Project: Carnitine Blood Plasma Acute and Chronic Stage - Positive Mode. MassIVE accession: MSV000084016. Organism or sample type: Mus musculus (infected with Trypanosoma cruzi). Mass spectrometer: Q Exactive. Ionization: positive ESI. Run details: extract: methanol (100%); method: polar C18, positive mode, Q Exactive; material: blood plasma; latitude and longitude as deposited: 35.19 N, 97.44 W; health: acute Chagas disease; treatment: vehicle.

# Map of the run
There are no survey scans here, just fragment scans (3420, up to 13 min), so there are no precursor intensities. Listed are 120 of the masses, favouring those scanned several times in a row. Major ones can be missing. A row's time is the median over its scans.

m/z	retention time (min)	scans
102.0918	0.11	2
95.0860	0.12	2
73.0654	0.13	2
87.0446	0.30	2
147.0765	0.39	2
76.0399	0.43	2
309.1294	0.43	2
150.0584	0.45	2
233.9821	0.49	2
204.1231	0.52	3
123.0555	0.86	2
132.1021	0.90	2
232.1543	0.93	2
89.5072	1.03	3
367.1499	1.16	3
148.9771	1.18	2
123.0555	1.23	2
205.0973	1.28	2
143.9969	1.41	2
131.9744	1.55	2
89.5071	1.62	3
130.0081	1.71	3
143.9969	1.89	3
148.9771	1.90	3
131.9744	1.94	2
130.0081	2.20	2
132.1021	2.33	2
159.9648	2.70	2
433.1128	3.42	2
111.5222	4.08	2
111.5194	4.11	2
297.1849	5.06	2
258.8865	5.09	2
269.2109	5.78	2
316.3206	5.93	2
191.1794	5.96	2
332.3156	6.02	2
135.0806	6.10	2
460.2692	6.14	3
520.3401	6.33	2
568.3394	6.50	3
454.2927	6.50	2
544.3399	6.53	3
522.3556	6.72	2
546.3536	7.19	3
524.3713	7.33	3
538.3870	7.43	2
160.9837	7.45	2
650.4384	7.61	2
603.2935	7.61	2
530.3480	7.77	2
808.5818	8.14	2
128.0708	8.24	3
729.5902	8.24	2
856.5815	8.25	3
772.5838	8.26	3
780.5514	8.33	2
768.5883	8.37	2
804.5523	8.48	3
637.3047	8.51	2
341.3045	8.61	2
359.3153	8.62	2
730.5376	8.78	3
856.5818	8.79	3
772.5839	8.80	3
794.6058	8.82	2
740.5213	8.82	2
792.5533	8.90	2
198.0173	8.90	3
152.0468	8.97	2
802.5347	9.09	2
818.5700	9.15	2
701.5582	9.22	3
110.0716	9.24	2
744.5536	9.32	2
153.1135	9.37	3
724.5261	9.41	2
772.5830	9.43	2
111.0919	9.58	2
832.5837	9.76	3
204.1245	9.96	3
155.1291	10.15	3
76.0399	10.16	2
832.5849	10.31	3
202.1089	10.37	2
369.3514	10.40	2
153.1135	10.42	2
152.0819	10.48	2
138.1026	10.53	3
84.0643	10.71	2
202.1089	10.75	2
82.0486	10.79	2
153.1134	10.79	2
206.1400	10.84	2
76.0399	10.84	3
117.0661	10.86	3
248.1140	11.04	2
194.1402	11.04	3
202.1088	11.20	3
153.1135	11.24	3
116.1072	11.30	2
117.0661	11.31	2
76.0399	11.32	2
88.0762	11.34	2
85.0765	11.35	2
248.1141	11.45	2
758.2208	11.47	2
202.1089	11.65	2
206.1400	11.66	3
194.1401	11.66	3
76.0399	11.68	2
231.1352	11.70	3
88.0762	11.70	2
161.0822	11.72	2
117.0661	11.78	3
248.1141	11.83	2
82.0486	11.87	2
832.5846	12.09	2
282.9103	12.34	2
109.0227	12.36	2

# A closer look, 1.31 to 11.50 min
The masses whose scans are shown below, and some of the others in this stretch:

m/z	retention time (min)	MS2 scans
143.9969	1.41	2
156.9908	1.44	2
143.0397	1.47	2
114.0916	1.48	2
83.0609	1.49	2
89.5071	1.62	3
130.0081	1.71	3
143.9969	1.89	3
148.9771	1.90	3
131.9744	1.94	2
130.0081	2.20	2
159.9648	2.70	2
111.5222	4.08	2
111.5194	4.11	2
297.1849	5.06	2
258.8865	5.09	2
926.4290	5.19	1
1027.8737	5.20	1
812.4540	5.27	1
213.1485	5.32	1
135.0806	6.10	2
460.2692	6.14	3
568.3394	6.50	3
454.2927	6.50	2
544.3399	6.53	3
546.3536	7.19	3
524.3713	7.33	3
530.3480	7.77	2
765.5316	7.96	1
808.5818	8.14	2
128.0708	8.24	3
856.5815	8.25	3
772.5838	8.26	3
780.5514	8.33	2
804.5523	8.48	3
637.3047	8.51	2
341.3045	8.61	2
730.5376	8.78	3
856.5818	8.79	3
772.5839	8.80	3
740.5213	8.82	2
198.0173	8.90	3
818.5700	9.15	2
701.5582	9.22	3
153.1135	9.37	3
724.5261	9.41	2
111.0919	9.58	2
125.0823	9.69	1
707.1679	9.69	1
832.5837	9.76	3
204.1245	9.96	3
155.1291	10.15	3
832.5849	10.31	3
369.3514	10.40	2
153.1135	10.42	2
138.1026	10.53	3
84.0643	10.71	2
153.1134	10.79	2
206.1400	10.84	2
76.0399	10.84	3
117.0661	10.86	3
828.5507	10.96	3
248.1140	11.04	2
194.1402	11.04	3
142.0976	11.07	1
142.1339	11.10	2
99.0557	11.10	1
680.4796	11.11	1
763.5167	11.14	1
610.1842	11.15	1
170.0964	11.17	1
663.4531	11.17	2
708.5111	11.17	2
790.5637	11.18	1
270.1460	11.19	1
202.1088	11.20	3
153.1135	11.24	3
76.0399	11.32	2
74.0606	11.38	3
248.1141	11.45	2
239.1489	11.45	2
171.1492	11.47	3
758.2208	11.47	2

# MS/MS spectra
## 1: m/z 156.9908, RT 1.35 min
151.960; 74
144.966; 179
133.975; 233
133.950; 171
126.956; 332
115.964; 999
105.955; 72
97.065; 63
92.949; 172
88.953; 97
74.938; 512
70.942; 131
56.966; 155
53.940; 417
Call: Reads as inorganic or metal-containing ion. Estimated probability 0.80.

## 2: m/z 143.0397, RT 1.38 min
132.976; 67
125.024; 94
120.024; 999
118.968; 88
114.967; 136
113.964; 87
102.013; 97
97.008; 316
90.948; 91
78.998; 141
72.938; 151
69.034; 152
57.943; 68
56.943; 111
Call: Low-mass fragments fit 69.034 C4H5O+.

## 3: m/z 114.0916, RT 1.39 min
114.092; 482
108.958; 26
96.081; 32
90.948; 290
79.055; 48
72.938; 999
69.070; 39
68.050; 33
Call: Ion formula probably C6H12NO+. Much of the strong signal is not assigned to this ion.

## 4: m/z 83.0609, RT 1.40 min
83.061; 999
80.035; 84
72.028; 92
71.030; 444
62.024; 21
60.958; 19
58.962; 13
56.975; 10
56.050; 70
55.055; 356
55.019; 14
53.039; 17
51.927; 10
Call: Likely formula C4H6N2 ([M+H]+, ion C4H7N2+).

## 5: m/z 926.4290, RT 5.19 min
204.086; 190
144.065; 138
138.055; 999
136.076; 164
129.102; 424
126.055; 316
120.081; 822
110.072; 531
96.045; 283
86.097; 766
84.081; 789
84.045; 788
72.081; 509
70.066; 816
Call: Low-mass fragments fit 144.065 C6H10NO3+, 129.102 C6H13N2O+, 126.055 C6H8NO2+, 120.081 C8H10N+, 110.072 C5H8N3+, 96.045 C5H6NO+, 86.097 C5H12N+, 84.081 C5H10N+, 84.045 C4H6NO+, 72.081 C4H10N+, 70.066 C4H8N+.

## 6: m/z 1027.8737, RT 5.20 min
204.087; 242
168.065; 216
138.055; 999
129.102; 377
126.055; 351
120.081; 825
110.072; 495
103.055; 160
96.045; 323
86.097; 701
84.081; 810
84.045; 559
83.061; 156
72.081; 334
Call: Low-mass fragments fit 126.055 C6H8NO2+, 120.081 C8H10N+, 110.072 C5H8N3+, 103.055 C8H7+, 96.045 C5H6NO+, 86.097 C5H12N+, 84.081 C5H10N+, 84.045 C4H6NO+, 83.061 C4H7N2+, 72.081 C4H10N+.

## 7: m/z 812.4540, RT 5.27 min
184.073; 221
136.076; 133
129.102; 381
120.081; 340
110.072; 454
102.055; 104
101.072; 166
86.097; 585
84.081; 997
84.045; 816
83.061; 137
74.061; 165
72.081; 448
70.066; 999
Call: Low-mass fragments fit 120.081 C8H10N+, 110.072 C5H8N3+, 102.055 C4H8NO2+, 101.072 C4H9N2O+, 86.097 C5H12N+, 84.081 C5H10N+, 84.045 C4H6NO+, 83.061 C4H7N2+, 74.061 C3H8NO+, 72.081 C4H10N+, 70.066 C4H8N+.

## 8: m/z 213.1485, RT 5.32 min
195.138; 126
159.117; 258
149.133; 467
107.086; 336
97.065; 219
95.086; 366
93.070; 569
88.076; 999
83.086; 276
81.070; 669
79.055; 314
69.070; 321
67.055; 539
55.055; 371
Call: Composition C12H21O3+; not identified further. Estimated probability 1.00.
Fragment ions: 55.055: C4H7+ (C8H14O3 lost) | 67.055: C5H7+ (C7H14O3 lost) | 69.070: C5H9+ (C7H12O3 lost) | 79.055: C6H7+ (C6H14O3 lost) | 81.070: C6H9+ (C6H12O3 lost) | 83.086: C6H11+ (C6H10O3 lost) | 93.070: C7H9+ (C5H12O3 lost) | 95.086: C7H11+ (C5H10O3 lost) | 97.065: C6H9O+ (C6H12O2 lost) | 107.086: C8H11+ (C4H10O3 lost) | 149.133: C11H17+ (CH2O2 + H2O lost) | 159.117: C12H15+ (3 H2O lost) | 195.138: C12H19O2+ (H2O lost)

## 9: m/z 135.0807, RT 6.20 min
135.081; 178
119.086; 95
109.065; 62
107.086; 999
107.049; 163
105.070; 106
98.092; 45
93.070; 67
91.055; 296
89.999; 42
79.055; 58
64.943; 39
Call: Likely formula C9H10O ([M+H]+, ion C9H11O+). Estimated probability 0.87. Class: Benzene and substituted derivatives.
Structure candidates for C9H10O [M+H]+, most likely first: 3,4-Dimethylbenzaldehyde, Cc1ccc(C=O)cc1C: 0.15 | 2,4-Dimethylbenzaldehyde, Cc1ccc(C=O)c(C)c1: 0.07 | 3,5-Dimethylbenzaldehyde, Cc1cc(C)cc(C=O)c1: 0.04 | something else: 0.74
Fragment ions: 79.055: C6H7+ (C3H4O lost) | 91.055: C7H7+ (C2H4O lost) | 93.070: C7H9+ (C2H2O lost) | 105.070: C8H9+ (CH2O lost) | 107.049: C7H7O+ (C2H4 lost) | 107.086: C8H11+ (CO lost) | 109.065: C7H9O+ (C2H2 lost) | 135.081: C9H11O+ precursor

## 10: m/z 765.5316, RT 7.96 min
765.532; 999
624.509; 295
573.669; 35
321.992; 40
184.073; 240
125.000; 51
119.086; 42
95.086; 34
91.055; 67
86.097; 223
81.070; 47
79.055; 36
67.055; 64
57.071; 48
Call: Low-mass fragments fit 119.086 C9H11+, 95.086 C7H11+, 91.055 C7H7+, 86.097 C5H12N+, 81.070 C6H9+, 79.055 C6H7+, 67.055 C5H7+, 57.071 C4H9+.

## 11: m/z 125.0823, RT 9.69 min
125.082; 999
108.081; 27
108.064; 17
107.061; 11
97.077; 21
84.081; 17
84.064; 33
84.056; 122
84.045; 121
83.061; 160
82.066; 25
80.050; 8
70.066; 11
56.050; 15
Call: Low-mass fragments fit 108.081 C7H10N+, 97.077 C5H9N2+, 84.081 C5H10N+, 84.045 C4H6NO+, 83.061 C4H7N2+, 82.066 C5H8N+, 80.050 C5H6N+, 70.066 C4H8N+, 56.050 C3H6N+.

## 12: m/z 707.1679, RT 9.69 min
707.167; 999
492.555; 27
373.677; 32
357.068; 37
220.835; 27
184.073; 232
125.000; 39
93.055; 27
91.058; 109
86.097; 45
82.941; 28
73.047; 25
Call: Low-mass fragments fit 93.055 C3H9O3+, 86.097 C5H12N+.

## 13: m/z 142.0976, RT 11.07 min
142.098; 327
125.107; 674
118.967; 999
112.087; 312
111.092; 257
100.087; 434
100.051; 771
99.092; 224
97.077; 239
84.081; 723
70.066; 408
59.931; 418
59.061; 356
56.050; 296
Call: Composition C6H12N3O+; not identified further. Estimated probability 0.93.
Fragment ions: 56.050: C3H6N+ (C3H6N2O lost) | 59.061: C2H7N2+ (C4H5NO lost) | 70.066: C4H8N+ (C2H4N2O lost) | 84.081: C5H10N+ (CH2N2O lost) | 97.077: C5H9N2+ (CH3NO lost) | 99.092: C5H11N2+ (HNCO lost) | 100.051: C3H6N3O+ (C3H6 lost) | 100.087: C4H10N3+ (C2H2O lost) | 112.087: C5H10N3+ (CH2O lost) | 142.098: C6H12N3O+ precursor

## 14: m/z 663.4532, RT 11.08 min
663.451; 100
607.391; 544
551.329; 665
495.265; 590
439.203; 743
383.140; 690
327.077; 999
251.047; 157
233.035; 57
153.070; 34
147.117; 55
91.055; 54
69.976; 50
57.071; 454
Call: Losses from the precursor: C4H8 to 607.391. Low-mass fragments fit 147.117 C11H15+, 91.055 C7H7+, 57.071 C4H9+.

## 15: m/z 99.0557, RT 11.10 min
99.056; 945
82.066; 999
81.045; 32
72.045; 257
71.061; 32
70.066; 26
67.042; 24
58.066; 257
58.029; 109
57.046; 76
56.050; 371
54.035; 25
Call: Likely formula C4H6N2O ([M+H]+, ion C4H7N2O+).

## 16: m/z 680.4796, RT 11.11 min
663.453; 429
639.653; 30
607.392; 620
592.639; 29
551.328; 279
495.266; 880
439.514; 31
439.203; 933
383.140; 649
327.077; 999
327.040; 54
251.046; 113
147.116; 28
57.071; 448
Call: Likely Tris(2,4-di-tert-butylphenyl)phosphate, CC(C)(C)c1ccc(OP(=O)(Oc2ccc(C(C)(C)C)cc2C(C)(C)C)Oc2ccc(C(C)(C)C)cc2C(C)(C)C)c(C(C)(C)C)c1 (C42H63O4P, [M+NH4]+). Estimated probability 0.72. Class: Organic phosphoric acids and derivatives.
Structure candidates for C42H63O4P [M+NH4]+, most likely first: Tris(2,4-di-tert-butylphenyl)phosphate, CC(C)(C)c1ccc(OP(=O)(Oc2ccc(C(C)(C)C)cc2C(C)(C)C)Oc2ccc(C(C)(C)C)cc2C(C)(C)C)c(C(C)(C)C)c1: 0.72 | something else: 0.28
Fragment ions: 57.071: C4H9+ | 327.077: C18H16O4P+ | 439.203: C26H32O4P+ | 495.266: C30H40O4P+ (C12H27N lost) | 551.328: C34H48O4P+ (C8H19N lost) | 607.392: C38H56O4P+ (C4H11N lost) | 663.453: C42H64O4P+ (NH3 lost)

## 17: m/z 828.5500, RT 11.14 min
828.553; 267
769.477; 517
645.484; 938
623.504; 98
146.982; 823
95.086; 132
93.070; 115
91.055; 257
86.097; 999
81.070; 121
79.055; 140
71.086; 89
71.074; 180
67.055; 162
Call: Likely formula C46H80NO8P ([M+Na]+, ion C46H80NNaO8P+). Estimated probability 0.81. Class: Glycerophospholipids.
Fragment ions: 67.055: C5H7+ | 71.086: C5H11+ | 79.055: C6H7+ | 81.070: C6H9+ | 86.097: C5H12N+ | 91.055: C7H7+ | 93.070: C7H9+ | 95.086: C7H11+ | 146.982: C2H5NaO4P+ | 769.477: C43H71NaO8P+ (C3H9N lost) | 828.553: C46H80NNaO8P+ precursor

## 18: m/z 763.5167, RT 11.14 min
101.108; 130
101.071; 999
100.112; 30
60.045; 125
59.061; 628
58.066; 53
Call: Low-mass fragments fit 101.108 C5H13N2+, 101.071 C4H9N2O+, 60.045 C2H6NO+, 59.061 C2H7N2+, 58.066 C3H8N+.

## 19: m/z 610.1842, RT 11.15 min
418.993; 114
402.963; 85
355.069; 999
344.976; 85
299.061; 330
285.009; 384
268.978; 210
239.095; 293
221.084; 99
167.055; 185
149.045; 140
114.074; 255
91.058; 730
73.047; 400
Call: Reads as siloxane background ion. Estimated probability 0.95.

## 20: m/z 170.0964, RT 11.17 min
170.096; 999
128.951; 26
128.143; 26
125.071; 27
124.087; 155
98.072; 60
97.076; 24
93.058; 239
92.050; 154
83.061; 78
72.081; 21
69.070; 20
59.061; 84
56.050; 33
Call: Composition C12H12N+; not identified further.

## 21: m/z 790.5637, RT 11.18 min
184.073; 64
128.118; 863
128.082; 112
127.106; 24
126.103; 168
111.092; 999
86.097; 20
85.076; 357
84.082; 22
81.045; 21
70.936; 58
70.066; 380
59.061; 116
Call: Low-mass fragments fit 128.118 C6H14N3+, 128.082 C5H10N3O+, 126.103 C6H12N3+, 111.092 C6H11N2+, 85.076 C4H9N2+, 70.066 C4H8N+, 59.061 C2H7N2+.

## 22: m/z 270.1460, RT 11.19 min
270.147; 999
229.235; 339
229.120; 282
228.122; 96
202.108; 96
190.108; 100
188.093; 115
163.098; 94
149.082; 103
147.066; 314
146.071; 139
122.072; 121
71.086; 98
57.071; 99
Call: Ion formula probably C13H16N7+. This scan alone may not settle the call. Estimated probability 0.70.
Fragment ions: 57.071: C4H9+ | 71.086: C5H11+ (C8H5N7 lost) | 122.072: C6H8N3+ (C7H8N4 lost) | 147.066: C7H7N4+ (C6H9N3 lost) | 149.082: C7H9N4+ (C6H7N3 lost) | 163.098: C8H11N4+ (C5H5N3 lost) | 188.093: C9H10N5+ (C4H6N2 lost) | 190.108: C9H12N5+ (C4H4N2 lost) | 229.120: C11H13N6+ (C2H3N lost) | 270.147: C13H16N7+ precursor

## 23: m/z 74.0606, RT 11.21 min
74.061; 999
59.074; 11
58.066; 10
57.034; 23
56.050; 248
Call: Composition C3H8NO+; not identified further. Estimated probability 0.92.
Structure candidates for C3H7NO [M+H]+, most likely first: N-Methylacetamide, CNC(C)=O: 0.17 | Acetone oxime, CC(C)=NO: 0.07 | 3-methylaziridin-2-ol, CC1NC1O: 0.04 | Oxazolidine, C1COCN1: 0.03 | something else: 0.69
Fragment ions: 56.050: C3H6N+ (H2O lost) | 57.034: C3H5O+ (NH3 lost) | 74.061: C3H8NO+ precursor

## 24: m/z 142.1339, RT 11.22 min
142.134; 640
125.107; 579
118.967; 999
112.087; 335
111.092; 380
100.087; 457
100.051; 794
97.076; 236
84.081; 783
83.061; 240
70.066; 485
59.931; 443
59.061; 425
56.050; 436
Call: Composition C7H16N3+; not identified further. Estimated probability 0.96.
Fragment ions: 56.050: C3H6N+ (C4H10N2 lost) | 59.061: C2H7N2+ (C5H9N lost) | 70.066: C4H8N+ (C3H8N2 lost) | 83.061: C4H7N2+ (C3H9N lost) | 84.081: C5H10N+ (C2H6N2 lost) | 97.076: C5H9N2+ (C2H7N lost) | 100.087: C4H10N3+ (C3H6 lost) | 111.092: C6H11N2+ (CH5N lost) | 112.087: C5H10N3+ (C2H6 lost) | 125.107: C7H13N2+ (NH3 lost) | 142.134: C7H16N3+ precursor

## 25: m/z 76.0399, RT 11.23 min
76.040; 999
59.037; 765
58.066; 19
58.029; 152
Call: Ion formula probably C2H6NO2+. Estimated probability 0.67.
Structure candidates for C2H5NO2 [M+H]+, most likely first: N,N-dihydroxyethenamine, C=CN(O)O: 0.11 | Glycine, NCC(=O)O: 0.08 | Nitroethane, CC[N+](=O)[O-]: 0.06 | 2-hydroxyacetamide, NC(=O)CO: 0.05 | Acetohydroxamic acid, CC(=O)NO: 0.04 | something else: 0.66
Fragment ions: 58.029: C2H4NO+ (H2O lost) | 76.040: C2H6NO2+ precursor

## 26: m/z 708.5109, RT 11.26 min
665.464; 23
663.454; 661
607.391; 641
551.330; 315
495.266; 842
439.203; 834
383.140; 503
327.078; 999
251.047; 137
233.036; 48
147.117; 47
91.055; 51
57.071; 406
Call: Losses from the precursor: C2H7N to 663.454. Low-mass fragments fit 91.055 C7H7+, 57.071 C4H9+.

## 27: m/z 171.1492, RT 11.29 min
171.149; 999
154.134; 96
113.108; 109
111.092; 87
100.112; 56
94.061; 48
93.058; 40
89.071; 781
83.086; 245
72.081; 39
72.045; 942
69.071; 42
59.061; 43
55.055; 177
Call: Likely formula C9H18N2O ([M+H]+, ion C9H19N2O+). Estimated probability 0.88.
Structure candidates for C9H18N2O [M+H]+, most likely first: 3-Cyclohexyl-1,1-dimethylurea, CN(C)C(=O)NC1CCCCC1: 0.27 | something else: 0.73
Fragment ions: 55.055: C4H7+ (C5H12N2O lost) | 59.061: C2H7N2+ (C7H12O lost) | 69.071: C5H9+ (C4H10N2O lost) | 72.045: C3H6NO+ (C6H13N lost) | 72.081: C4H10N+ (C5H9NO lost) | 83.086: C6H11+ (C3H8N2O lost) | 89.071: C3H9N2O+ (C6H10 lost) | 100.112: C6H14N+ (C3H5NO lost) | 111.092: C6H11N2+ (C3H8O lost) | 113.108: C6H13N2+ (C3H6O lost) | 171.149: C9H19N2O+ precursor

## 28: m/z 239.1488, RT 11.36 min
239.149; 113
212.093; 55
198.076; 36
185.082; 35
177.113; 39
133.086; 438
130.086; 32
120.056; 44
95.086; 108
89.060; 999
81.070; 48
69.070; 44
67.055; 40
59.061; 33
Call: Likely pentaethylene glycol, OCCOCCOCCOCCOCCO (C10H22O6, [M+H]+). Estimated probability 0.87. Class: Organooxygen compounds.
Structure candidates for C10H22O6 [M+H]+, most likely first: pentaethylene glycol, OCCOCCOCCOCCOCCO: 0.87 | something else: 0.13
Fragment ions: 69.070: C5H9+ | 81.070: C6H9+ | 89.060: C4H9O2+ (C6H14O4 lost) | 95.086: C7H11+ | 133.086: C6H13O3+ (C4H10O3 lost) | 239.149: C10H23O6+ precursor

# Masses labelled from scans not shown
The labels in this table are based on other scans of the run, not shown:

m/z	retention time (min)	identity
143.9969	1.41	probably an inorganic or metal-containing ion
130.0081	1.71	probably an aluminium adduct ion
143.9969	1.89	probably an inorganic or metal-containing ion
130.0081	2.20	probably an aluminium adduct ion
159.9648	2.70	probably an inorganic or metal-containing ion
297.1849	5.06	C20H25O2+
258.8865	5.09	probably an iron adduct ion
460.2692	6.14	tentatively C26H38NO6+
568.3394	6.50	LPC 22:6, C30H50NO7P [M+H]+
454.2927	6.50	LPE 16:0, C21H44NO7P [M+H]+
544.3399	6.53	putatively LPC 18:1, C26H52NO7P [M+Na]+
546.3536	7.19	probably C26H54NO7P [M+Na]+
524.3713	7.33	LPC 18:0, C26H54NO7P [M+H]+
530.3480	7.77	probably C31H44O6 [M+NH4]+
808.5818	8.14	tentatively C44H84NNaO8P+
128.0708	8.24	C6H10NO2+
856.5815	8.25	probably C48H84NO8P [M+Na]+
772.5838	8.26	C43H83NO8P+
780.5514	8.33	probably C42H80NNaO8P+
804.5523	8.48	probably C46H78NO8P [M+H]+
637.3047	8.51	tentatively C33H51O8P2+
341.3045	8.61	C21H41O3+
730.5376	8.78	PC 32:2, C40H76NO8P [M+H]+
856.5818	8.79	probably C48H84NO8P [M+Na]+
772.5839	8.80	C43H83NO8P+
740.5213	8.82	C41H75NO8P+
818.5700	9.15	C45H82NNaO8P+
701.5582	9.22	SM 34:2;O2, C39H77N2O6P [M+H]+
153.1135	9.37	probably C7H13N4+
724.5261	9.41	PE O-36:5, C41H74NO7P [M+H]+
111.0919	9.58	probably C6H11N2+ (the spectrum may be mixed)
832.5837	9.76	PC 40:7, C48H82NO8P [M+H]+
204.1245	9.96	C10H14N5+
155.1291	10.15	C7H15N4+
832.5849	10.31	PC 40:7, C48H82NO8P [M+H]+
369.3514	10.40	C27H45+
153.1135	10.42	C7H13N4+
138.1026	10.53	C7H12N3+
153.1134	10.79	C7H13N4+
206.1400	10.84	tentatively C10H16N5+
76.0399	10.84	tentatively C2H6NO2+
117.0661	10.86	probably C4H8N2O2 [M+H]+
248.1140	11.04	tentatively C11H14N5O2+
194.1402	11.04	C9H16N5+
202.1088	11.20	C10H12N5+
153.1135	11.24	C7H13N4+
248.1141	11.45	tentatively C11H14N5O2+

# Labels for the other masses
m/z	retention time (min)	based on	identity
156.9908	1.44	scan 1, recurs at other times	probably an inorganic or metal-containing ion (perhaps background, or a peak's tail)
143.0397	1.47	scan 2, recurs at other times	unassigned (perhaps background, or a peak's tail)
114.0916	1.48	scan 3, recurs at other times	tentatively C6H12NO+ (the spectrum may be mixed) (perhaps background, or a peak's tail)
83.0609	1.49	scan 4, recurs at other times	probably C4H6N2 [M+H]+ (perhaps background, or a peak's tail)
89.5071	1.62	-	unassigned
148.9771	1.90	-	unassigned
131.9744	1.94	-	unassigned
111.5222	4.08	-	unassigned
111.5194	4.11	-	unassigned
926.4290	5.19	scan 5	unassigned
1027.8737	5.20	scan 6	unassigned
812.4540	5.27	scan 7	unassigned
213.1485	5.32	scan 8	C12H21O3+
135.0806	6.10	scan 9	probably C9H10O [M+H]+
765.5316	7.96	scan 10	unassigned
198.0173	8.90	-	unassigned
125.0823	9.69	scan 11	unassigned
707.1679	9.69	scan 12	unassigned
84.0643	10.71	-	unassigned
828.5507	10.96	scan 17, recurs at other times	probably C46H80NO8P [M+Na]+ (perhaps background, or a peak's tail)
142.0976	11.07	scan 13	C6H12N3O+
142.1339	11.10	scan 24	C7H16N3+
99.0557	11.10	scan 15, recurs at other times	probably C4H6N2O [M+H]+ (perhaps background, or a peak's tail)
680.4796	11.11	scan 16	likely Tris(2,4-di-tert-butylphenyl)phosphate, C42H63O4P [M+NH4]+, usually a lab contaminant
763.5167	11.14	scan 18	unassigned
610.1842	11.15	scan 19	probably a siloxane background ion
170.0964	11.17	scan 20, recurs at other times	probably C12H12N+ (perhaps background, or a peak's tail)
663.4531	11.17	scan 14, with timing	probably [M+H]+ of the molecule that gives 680.4796 (likely Tris(2,4-di-tert-butylphenyl)phosphate), usually a lab contaminant
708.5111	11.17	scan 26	unassigned
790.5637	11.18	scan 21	unassigned
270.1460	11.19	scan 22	tentatively C13H16N7+
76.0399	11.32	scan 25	tentatively C2H6NO2+
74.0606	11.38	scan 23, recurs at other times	C3H8NO+ (perhaps background, or a peak's tail)
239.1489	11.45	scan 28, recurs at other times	likely pentaethylene glycol, C10H22O6 [M+H]+, usually a lab contaminant (perhaps background, or a peak's tail)
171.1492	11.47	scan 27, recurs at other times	probably C9H18N2O [M+H]+ (perhaps background, or a peak's tail)
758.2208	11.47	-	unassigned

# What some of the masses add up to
- At 11.11 min, 2 masses probably come from one molecule, likely Tris(2,4-di-tert-butylphenyl)phosphate (C42H63O4P), usually a lab contaminant: 680.4796 [M+NH4]+ and 663.4531 [M+H]+.